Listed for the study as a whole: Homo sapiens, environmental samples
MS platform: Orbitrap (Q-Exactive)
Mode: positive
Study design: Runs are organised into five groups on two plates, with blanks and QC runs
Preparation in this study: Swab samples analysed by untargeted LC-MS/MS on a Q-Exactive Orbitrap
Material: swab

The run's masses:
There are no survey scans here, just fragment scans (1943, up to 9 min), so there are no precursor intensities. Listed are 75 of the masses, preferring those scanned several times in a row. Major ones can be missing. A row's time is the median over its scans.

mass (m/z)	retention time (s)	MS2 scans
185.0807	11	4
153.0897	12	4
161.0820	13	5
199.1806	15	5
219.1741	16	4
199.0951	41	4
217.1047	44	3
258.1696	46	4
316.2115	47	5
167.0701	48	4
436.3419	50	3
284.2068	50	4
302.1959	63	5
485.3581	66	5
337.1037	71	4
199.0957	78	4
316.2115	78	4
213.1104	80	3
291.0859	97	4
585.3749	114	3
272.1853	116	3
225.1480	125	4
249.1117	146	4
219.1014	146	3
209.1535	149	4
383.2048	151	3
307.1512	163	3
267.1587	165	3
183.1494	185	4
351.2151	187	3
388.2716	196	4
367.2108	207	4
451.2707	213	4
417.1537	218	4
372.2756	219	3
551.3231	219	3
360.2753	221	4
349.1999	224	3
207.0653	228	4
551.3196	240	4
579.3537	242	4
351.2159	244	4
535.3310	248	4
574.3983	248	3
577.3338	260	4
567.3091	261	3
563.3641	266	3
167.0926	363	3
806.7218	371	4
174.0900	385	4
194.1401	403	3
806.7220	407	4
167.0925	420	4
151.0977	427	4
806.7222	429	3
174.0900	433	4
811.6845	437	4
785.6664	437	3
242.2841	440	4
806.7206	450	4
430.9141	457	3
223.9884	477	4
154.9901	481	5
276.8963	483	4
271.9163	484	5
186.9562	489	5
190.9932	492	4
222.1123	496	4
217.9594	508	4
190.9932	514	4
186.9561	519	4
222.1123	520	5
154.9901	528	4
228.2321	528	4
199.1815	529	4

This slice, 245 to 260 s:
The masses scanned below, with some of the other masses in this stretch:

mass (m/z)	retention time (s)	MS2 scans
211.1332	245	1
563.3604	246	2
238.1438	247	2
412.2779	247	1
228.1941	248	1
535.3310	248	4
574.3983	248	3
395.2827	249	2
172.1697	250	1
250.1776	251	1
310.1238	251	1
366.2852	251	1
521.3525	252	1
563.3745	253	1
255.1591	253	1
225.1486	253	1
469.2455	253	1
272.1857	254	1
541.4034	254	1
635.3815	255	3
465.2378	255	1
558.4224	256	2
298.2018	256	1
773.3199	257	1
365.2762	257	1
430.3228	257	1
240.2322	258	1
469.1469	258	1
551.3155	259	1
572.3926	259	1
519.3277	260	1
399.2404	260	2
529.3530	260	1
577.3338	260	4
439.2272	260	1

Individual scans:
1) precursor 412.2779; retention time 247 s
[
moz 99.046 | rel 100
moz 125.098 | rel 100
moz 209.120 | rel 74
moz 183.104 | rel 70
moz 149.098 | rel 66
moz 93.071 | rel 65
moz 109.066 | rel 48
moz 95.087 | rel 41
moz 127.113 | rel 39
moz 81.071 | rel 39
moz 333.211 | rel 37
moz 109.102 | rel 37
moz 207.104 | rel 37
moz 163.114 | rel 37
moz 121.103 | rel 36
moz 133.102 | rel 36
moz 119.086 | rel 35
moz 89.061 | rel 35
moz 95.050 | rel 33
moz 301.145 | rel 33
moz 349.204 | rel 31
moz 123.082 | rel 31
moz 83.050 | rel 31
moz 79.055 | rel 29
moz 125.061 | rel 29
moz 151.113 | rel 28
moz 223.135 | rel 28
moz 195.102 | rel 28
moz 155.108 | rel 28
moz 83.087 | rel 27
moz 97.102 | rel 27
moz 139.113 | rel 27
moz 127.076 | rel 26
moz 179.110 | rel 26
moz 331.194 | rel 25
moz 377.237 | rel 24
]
Small ions: 127.076 C7H11O2+, 125.061 C7H9O2+, 119.086 C9H11+, 109.066 C7H9O+, 93.071 C7H9+. No formula scored well. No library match.

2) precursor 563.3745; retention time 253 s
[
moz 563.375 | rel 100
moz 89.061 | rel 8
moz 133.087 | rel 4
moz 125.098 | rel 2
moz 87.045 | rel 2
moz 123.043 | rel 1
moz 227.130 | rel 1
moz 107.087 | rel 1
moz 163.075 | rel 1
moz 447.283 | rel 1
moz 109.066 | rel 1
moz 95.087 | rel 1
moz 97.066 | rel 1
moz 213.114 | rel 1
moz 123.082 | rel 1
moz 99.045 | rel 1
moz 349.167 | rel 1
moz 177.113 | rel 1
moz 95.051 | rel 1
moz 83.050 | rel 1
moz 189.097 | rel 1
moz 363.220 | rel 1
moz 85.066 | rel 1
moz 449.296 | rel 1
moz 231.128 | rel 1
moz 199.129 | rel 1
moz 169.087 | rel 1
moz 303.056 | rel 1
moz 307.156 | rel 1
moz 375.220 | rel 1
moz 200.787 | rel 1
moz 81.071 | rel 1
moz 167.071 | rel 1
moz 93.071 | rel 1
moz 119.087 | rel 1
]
Small ions: 119.087 C9H11+, 109.066 C7H9O+. No formula scored well. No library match.

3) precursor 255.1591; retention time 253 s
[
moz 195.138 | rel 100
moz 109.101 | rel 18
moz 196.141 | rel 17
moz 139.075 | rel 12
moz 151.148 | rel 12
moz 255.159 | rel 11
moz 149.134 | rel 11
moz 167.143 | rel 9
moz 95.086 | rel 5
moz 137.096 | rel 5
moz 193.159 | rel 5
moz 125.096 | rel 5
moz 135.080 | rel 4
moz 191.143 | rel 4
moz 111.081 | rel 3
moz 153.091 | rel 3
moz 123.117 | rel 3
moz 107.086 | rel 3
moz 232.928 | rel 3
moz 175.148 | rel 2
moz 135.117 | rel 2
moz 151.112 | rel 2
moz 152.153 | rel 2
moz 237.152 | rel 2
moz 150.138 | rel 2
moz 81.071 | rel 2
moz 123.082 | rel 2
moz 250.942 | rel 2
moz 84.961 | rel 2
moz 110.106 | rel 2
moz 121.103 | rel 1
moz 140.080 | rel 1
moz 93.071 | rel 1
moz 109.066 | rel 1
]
C14H23O4+; most likely C14H22O4 as [M+H]+. No structure assigned.
Assigned peaks:
m/z 255.159 C14H23O4+ (precursor)
m/z 195.138 C12H19O2+ (loss of C2H4O2)
m/z 193.159 C13H21O+ (loss of CH2O3)
m/z 167.143 C11H19O+ (loss of C3H4O3)
m/z 151.148 C11H19+
m/z 139.075 C8H11O2+
m/z 137.096 C9H13O+
m/z 125.096 C8H13O+
m/z 109.101 C8H13+
m/z 95.086 C7H11+

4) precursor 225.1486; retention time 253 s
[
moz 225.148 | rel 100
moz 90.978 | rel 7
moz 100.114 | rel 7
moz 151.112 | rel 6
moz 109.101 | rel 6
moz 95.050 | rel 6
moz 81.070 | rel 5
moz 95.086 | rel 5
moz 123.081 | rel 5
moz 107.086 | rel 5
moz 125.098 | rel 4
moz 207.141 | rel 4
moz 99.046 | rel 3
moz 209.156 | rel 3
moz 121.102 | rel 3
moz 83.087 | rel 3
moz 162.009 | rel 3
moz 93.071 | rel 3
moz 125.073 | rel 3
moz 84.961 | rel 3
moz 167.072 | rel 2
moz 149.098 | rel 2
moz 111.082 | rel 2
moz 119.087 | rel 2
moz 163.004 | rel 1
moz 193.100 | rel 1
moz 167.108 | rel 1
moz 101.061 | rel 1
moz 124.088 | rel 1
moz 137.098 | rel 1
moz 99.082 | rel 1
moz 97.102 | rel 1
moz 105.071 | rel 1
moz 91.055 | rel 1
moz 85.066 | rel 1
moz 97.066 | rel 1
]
Ion formula C13H21O3+; adduct and structure open. A better scan would help confirm this.

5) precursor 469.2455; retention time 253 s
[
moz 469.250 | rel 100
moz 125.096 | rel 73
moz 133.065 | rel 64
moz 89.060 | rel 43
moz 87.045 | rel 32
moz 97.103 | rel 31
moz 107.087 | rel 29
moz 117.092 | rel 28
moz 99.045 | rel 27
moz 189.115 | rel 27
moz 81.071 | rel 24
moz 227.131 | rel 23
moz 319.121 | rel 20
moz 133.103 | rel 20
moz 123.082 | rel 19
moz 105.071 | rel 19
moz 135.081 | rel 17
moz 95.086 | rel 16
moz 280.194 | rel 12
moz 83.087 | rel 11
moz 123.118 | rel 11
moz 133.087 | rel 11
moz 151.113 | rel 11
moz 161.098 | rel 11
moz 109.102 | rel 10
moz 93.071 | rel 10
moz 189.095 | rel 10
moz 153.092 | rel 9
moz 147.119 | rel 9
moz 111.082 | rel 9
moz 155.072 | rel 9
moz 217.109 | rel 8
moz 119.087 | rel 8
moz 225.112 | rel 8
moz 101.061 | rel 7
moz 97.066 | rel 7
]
Small ions: 153.092 C9H13O2+, 151.113 C10H15O+, 135.081 C9H11O+, 125.096 C8H13O+, 95.086 C7H11+, 89.060 C4H9O2+. Possible markers: 89.060 (polyethylene glycol unit). No formula scored well. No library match.

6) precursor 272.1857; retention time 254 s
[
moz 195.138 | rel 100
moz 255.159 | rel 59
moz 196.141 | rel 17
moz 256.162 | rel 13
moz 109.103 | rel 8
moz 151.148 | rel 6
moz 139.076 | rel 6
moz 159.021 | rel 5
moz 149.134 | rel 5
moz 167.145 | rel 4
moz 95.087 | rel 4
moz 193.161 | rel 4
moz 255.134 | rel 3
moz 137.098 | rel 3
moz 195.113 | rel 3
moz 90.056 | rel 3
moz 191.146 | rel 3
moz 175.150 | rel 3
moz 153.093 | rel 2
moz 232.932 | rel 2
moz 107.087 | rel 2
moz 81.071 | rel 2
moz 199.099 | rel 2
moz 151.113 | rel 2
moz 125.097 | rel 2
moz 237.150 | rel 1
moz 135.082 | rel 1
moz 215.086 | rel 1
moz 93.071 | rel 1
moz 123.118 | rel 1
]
Appears at about the same time as scan 3, and the two masses fit one molecule, C14H22O4, as [M+H]+ there and [M+NH4]+ here. The ion is then C14H26NO4+.
Assigned peaks:
m/z 255.159 C14H23O4+ (loss of NH3)
m/z 195.138 C12H19O2+ (loss of C2H7NO2)
m/z 151.148 C11H19+
m/z 139.076 C8H11O2+

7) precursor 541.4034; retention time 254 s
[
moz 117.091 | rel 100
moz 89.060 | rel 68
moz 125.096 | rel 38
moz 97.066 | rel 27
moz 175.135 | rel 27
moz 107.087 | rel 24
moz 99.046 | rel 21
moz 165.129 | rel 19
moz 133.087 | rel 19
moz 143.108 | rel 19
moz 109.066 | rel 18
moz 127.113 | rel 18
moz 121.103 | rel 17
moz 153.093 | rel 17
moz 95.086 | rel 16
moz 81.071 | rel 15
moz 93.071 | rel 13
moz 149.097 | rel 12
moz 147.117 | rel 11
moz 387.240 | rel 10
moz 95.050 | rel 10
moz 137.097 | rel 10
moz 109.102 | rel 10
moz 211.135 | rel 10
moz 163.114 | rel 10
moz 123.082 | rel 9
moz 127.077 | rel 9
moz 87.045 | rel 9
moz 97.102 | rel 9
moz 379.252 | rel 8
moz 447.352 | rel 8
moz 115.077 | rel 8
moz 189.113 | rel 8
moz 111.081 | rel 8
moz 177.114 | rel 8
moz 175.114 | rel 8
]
Small ions: 149.097 C10H13O+, 147.117 C11H15+, 125.096 C8H13O+, 117.091 C6H13O2+, 95.086 C7H11+, 93.071 C7H9+, 89.060 C4H9O2+. Possible markers: 89.060 (polyethylene glycol unit). No formula scored well. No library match.

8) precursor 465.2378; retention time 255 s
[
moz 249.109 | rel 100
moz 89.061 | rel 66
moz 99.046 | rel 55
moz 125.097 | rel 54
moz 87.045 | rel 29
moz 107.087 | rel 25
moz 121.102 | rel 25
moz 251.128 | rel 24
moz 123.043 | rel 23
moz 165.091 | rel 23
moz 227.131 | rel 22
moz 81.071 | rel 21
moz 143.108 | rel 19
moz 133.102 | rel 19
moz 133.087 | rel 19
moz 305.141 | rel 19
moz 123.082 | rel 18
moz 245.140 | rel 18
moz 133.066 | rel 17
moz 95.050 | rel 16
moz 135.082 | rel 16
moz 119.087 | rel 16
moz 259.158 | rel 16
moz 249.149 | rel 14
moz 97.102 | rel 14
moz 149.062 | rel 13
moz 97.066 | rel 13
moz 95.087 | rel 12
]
Small ions: 133.087 C6H13O3+, 97.102 C7H13+. Possible markers: 133.087 (polyethylene glycol unit). No formula scored well. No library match.

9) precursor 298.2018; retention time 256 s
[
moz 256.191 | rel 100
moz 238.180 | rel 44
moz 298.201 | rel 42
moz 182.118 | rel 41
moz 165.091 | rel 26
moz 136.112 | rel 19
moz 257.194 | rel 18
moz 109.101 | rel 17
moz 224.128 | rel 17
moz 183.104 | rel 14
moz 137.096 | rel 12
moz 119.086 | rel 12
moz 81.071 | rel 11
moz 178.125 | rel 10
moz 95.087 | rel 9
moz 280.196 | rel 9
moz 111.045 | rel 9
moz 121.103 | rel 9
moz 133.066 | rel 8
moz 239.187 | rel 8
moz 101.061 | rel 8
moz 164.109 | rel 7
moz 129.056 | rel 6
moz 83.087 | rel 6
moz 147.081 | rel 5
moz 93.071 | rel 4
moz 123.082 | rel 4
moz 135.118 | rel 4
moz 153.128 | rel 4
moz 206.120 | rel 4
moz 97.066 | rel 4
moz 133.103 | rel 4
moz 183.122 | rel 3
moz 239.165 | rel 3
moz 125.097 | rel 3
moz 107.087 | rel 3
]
Best ion formula, uncertain: C16H28NO4+.
Assigned peaks:
m/z 298.201 C16H28NO4+ (precursor)
m/z 256.191 C14H26NO3+ (loss of C2H2O)
m/z 238.180 C14H24NO2+ (loss of C2H4O2)
m/z 224.128 C12H18NO3+ (loss of C4H10O)
m/z 183.104 C13H13N+•
m/z 182.118 C10H16NO2+
m/z 165.091 C10H13O2+
m/z 147.081 C10H11O+
m/z 137.096 C9H13O+
m/z 136.112 C9H14N+
m/z 123.082 C8H11O+
m/z 119.086 C9H11+
m/z 109.101 C8H13+
m/z 93.071 C7H9+
m/z 83.087 C6H11+

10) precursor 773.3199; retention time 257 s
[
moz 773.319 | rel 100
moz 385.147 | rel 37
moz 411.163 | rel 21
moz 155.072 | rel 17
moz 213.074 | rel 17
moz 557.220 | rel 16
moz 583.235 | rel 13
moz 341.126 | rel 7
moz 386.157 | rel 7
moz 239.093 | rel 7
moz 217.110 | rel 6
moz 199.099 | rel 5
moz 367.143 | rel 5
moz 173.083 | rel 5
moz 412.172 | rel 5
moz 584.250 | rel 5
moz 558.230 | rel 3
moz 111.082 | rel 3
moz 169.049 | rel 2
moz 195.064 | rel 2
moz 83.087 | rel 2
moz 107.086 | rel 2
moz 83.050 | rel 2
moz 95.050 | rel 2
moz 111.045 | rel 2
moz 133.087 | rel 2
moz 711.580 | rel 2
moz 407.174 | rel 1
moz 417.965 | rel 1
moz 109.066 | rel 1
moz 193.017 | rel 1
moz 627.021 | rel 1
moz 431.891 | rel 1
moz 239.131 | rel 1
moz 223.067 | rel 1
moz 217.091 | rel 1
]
Best ion formula, uncertain: C34H54NaO18+.
Assigned peaks:
m/z 773.319 C34H54NaO18+ (precursor)
m/z 584.250 C28H40O13+•
m/z 583.235 C26H40NaO13+
m/z 557.220 C24H38NaO13+
m/z 411.163 C18H28NaO9+
m/z 386.157 C18H26O9+•
m/z 385.147 C16H26NaO9+
m/z 239.093 C12H15O5+
m/z 213.074 C8H14NaO5+
m/z 169.049 C8H9O4+
m/z 133.087 C6H13O3+
m/z 111.045 C6H7O2+
m/z 107.086 C8H11+
m/z 95.050 C6H7O+
m/z 83.050 C5H7O+
Candidates for C34H54O18 [M+Na]+, with the chance of each:
O=C(CCCCC(=O)OCCOC(=O)CCCCC(=O)OCCOC(=O)CCCCC(=O)OCCOC(=O)CCCCC(=O)OCCO)OCCO (in silico): 0.10
something else: 0.90

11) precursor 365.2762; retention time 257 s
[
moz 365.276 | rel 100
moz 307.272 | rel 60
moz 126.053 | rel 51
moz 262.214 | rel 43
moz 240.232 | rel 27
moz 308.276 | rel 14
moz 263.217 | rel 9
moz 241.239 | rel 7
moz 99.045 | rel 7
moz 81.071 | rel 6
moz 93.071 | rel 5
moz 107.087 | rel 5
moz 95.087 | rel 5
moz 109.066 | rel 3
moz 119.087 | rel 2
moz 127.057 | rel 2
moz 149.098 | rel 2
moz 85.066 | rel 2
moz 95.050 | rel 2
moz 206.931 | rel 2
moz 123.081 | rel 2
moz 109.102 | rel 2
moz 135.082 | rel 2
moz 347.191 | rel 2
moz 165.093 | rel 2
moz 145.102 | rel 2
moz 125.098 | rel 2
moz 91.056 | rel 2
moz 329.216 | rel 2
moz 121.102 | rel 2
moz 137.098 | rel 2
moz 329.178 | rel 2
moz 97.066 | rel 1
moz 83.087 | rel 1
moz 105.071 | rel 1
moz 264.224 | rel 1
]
[M+Na]+ of C19H38N2O3; probably Lauramidopropyl betaine, CCCCCCCCCCCC(=O)NCCC[N+](C)(C)CC(=O)[O-] or a near isomer. Another ion of the same compound would help confirm this.
Assigned peaks:
m/z 365.276 C19H38N2NaO3+ (precursor)
m/z 307.272 C17H36N2NaO+ (loss of C2H2O2)
m/z 262.214 C15H29NNaO+
m/z 240.232 C15H30NO+
m/z 126.053 C4H9NNaO2+
m/z 109.066 C7H9O+

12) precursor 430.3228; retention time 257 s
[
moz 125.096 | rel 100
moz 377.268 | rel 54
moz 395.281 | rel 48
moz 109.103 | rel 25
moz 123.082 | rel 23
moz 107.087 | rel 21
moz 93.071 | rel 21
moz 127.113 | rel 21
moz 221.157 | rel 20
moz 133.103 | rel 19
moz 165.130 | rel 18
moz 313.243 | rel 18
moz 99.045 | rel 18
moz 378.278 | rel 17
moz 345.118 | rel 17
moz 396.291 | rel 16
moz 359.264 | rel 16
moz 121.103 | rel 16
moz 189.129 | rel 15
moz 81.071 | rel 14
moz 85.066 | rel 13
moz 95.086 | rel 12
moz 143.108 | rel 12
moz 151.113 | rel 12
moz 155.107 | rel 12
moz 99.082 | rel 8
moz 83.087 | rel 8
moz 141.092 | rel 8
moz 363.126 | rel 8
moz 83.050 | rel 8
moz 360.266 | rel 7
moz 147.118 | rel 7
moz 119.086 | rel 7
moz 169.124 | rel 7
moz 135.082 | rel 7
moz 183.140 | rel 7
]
Small ions: 155.107 C9H15O2+, 141.092 C8H13O2+, 125.096 C8H13O+, 119.086 C9H11+, 95.086 C7H11+. No formula scored well. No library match.

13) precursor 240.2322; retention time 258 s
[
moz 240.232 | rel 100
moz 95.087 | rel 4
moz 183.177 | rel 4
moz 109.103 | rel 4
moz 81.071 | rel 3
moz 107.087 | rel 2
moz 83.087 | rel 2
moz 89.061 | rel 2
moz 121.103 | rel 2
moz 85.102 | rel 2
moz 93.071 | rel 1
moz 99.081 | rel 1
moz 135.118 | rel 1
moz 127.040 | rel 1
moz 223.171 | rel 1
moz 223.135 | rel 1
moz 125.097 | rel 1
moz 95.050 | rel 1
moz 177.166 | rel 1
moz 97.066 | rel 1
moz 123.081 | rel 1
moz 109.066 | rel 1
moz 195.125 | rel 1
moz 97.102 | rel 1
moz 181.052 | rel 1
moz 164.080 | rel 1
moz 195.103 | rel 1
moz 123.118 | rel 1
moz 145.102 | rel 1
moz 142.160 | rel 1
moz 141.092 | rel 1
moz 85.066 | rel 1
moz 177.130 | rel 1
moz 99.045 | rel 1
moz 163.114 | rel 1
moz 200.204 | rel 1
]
Best ion formula, uncertain: C15H30NO+.

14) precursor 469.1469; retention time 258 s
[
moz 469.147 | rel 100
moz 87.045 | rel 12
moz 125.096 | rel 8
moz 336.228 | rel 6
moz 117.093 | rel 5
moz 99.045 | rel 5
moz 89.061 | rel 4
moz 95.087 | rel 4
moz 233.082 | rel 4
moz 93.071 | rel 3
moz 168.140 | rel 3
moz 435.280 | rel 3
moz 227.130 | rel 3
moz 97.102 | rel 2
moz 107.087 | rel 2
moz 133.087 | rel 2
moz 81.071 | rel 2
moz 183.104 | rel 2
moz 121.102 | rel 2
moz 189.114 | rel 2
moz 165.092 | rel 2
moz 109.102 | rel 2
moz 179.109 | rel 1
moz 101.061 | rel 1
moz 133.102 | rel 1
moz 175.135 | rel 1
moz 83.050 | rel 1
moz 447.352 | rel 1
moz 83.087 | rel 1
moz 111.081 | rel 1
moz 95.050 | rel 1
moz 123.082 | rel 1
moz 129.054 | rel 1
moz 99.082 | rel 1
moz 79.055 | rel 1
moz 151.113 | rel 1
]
C23H26NaO9+; most likely C23H26O9 as [M+Na]+. No structure assigned. Another ion of the same compound would help confirm this.
Assigned peaks:
m/z 469.147 C23H26NaO9+ (precursor)
m/z 233.082 C13H13O4+
m/z 165.092 C10H13O2+
m/z 151.113 C10H15O+
m/z 133.102 C10H13+
m/z 129.054 C6H9O3+
m/z 125.096 C8H13O+
m/z 121.102 C9H13+
m/z 111.081 C7H11O+
m/z 109.102 C8H13+
m/z 107.087 C8H11+
m/z 101.061 C5H9O2+
m/z 97.102 C7H13+
m/z 93.071 C7H9+
m/z 87.045 C4H7O2+
m/z 83.087 C6H11+
m/z 83.050 C5H7O+
m/z 81.071 C6H9+
m/z 79.055 C6H7+

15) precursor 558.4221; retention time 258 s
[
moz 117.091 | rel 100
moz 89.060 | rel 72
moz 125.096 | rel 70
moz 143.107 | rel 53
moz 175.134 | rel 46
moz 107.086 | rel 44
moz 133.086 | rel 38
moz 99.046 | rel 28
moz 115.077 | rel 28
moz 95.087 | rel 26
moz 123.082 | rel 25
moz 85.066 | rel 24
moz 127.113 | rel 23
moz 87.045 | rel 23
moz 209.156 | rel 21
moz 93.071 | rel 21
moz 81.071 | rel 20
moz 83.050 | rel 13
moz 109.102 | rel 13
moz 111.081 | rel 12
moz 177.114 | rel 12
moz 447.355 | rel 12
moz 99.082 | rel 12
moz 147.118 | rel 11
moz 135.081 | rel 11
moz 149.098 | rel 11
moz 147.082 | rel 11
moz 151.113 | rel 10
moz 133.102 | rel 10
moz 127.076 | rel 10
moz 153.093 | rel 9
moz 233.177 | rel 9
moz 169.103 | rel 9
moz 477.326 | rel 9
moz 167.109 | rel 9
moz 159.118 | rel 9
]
C27H60NO10+; most likely C27H56O10 as [M+NH4]+. No structure assigned. A better scan would help confirm this.
Assigned peaks:
m/z 177.114 C11H15NO+•
m/z 175.134 C9H19O3+
m/z 151.113 C10H15O+
m/z 147.118 C11H15+
m/z 147.082 C10H11O+
m/z 143.107 C8H15O2+
m/z 135.081 C9H11O+
m/z 133.102 C10H13+
m/z 133.086 C6H13O3+
m/z 127.076 C7H11O2+
m/z 125.096 C8H13O+
m/z 117.091 C6H13O2+
m/z 111.081 C7H11O+
m/z 107.086 C8H11+
m/z 99.082 C6H11O+
m/z 89.060 C4H9O2+
m/z 81.071 C6H9+
Candidates for C27H56O10 [M+NH4]+, with the chance of each:
PPG (9), CC(O)COC(C)COC(C)COC(C)COC(C)COC(C)COC(C)COC(C)COC(C)CO: 0.16
something else: 0.84

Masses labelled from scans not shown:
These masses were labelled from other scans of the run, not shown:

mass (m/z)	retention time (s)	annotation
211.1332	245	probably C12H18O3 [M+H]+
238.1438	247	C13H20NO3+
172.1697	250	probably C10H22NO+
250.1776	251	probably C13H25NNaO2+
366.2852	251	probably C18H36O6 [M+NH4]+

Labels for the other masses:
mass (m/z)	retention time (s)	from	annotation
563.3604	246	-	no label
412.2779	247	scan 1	no label
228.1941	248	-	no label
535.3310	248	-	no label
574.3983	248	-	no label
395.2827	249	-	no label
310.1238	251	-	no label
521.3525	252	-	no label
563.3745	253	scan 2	no label
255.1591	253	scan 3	probably C14H22O4 [M+H]+
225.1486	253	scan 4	probably C13H21O3+
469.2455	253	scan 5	no label
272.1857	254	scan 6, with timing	probably [M+NH4]+ of the molecule that gives 255.1591 (C14H22O4)
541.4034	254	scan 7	no label
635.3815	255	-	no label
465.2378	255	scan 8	no label
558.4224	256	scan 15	probably C27H56O10 [M+NH4]+
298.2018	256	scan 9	tentatively C16H28NO4+
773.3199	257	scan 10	tentatively C34H54NaO18+
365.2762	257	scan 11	likely Lauramidopropyl betaine or an isomer, C19H38N2O3 [M+Na]+, usually a lab contaminant
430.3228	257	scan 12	no label
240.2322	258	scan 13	tentatively C15H30NO+
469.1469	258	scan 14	probably C23H26O9 [M+Na]+
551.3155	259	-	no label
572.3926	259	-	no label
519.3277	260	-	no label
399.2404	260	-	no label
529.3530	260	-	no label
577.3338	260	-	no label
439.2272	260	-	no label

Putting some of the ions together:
- At 253 s, 2 masses probably come from one molecule, C14H22O4: 255.1591 [M+H]+ and 272.1857 [M+NH4]+.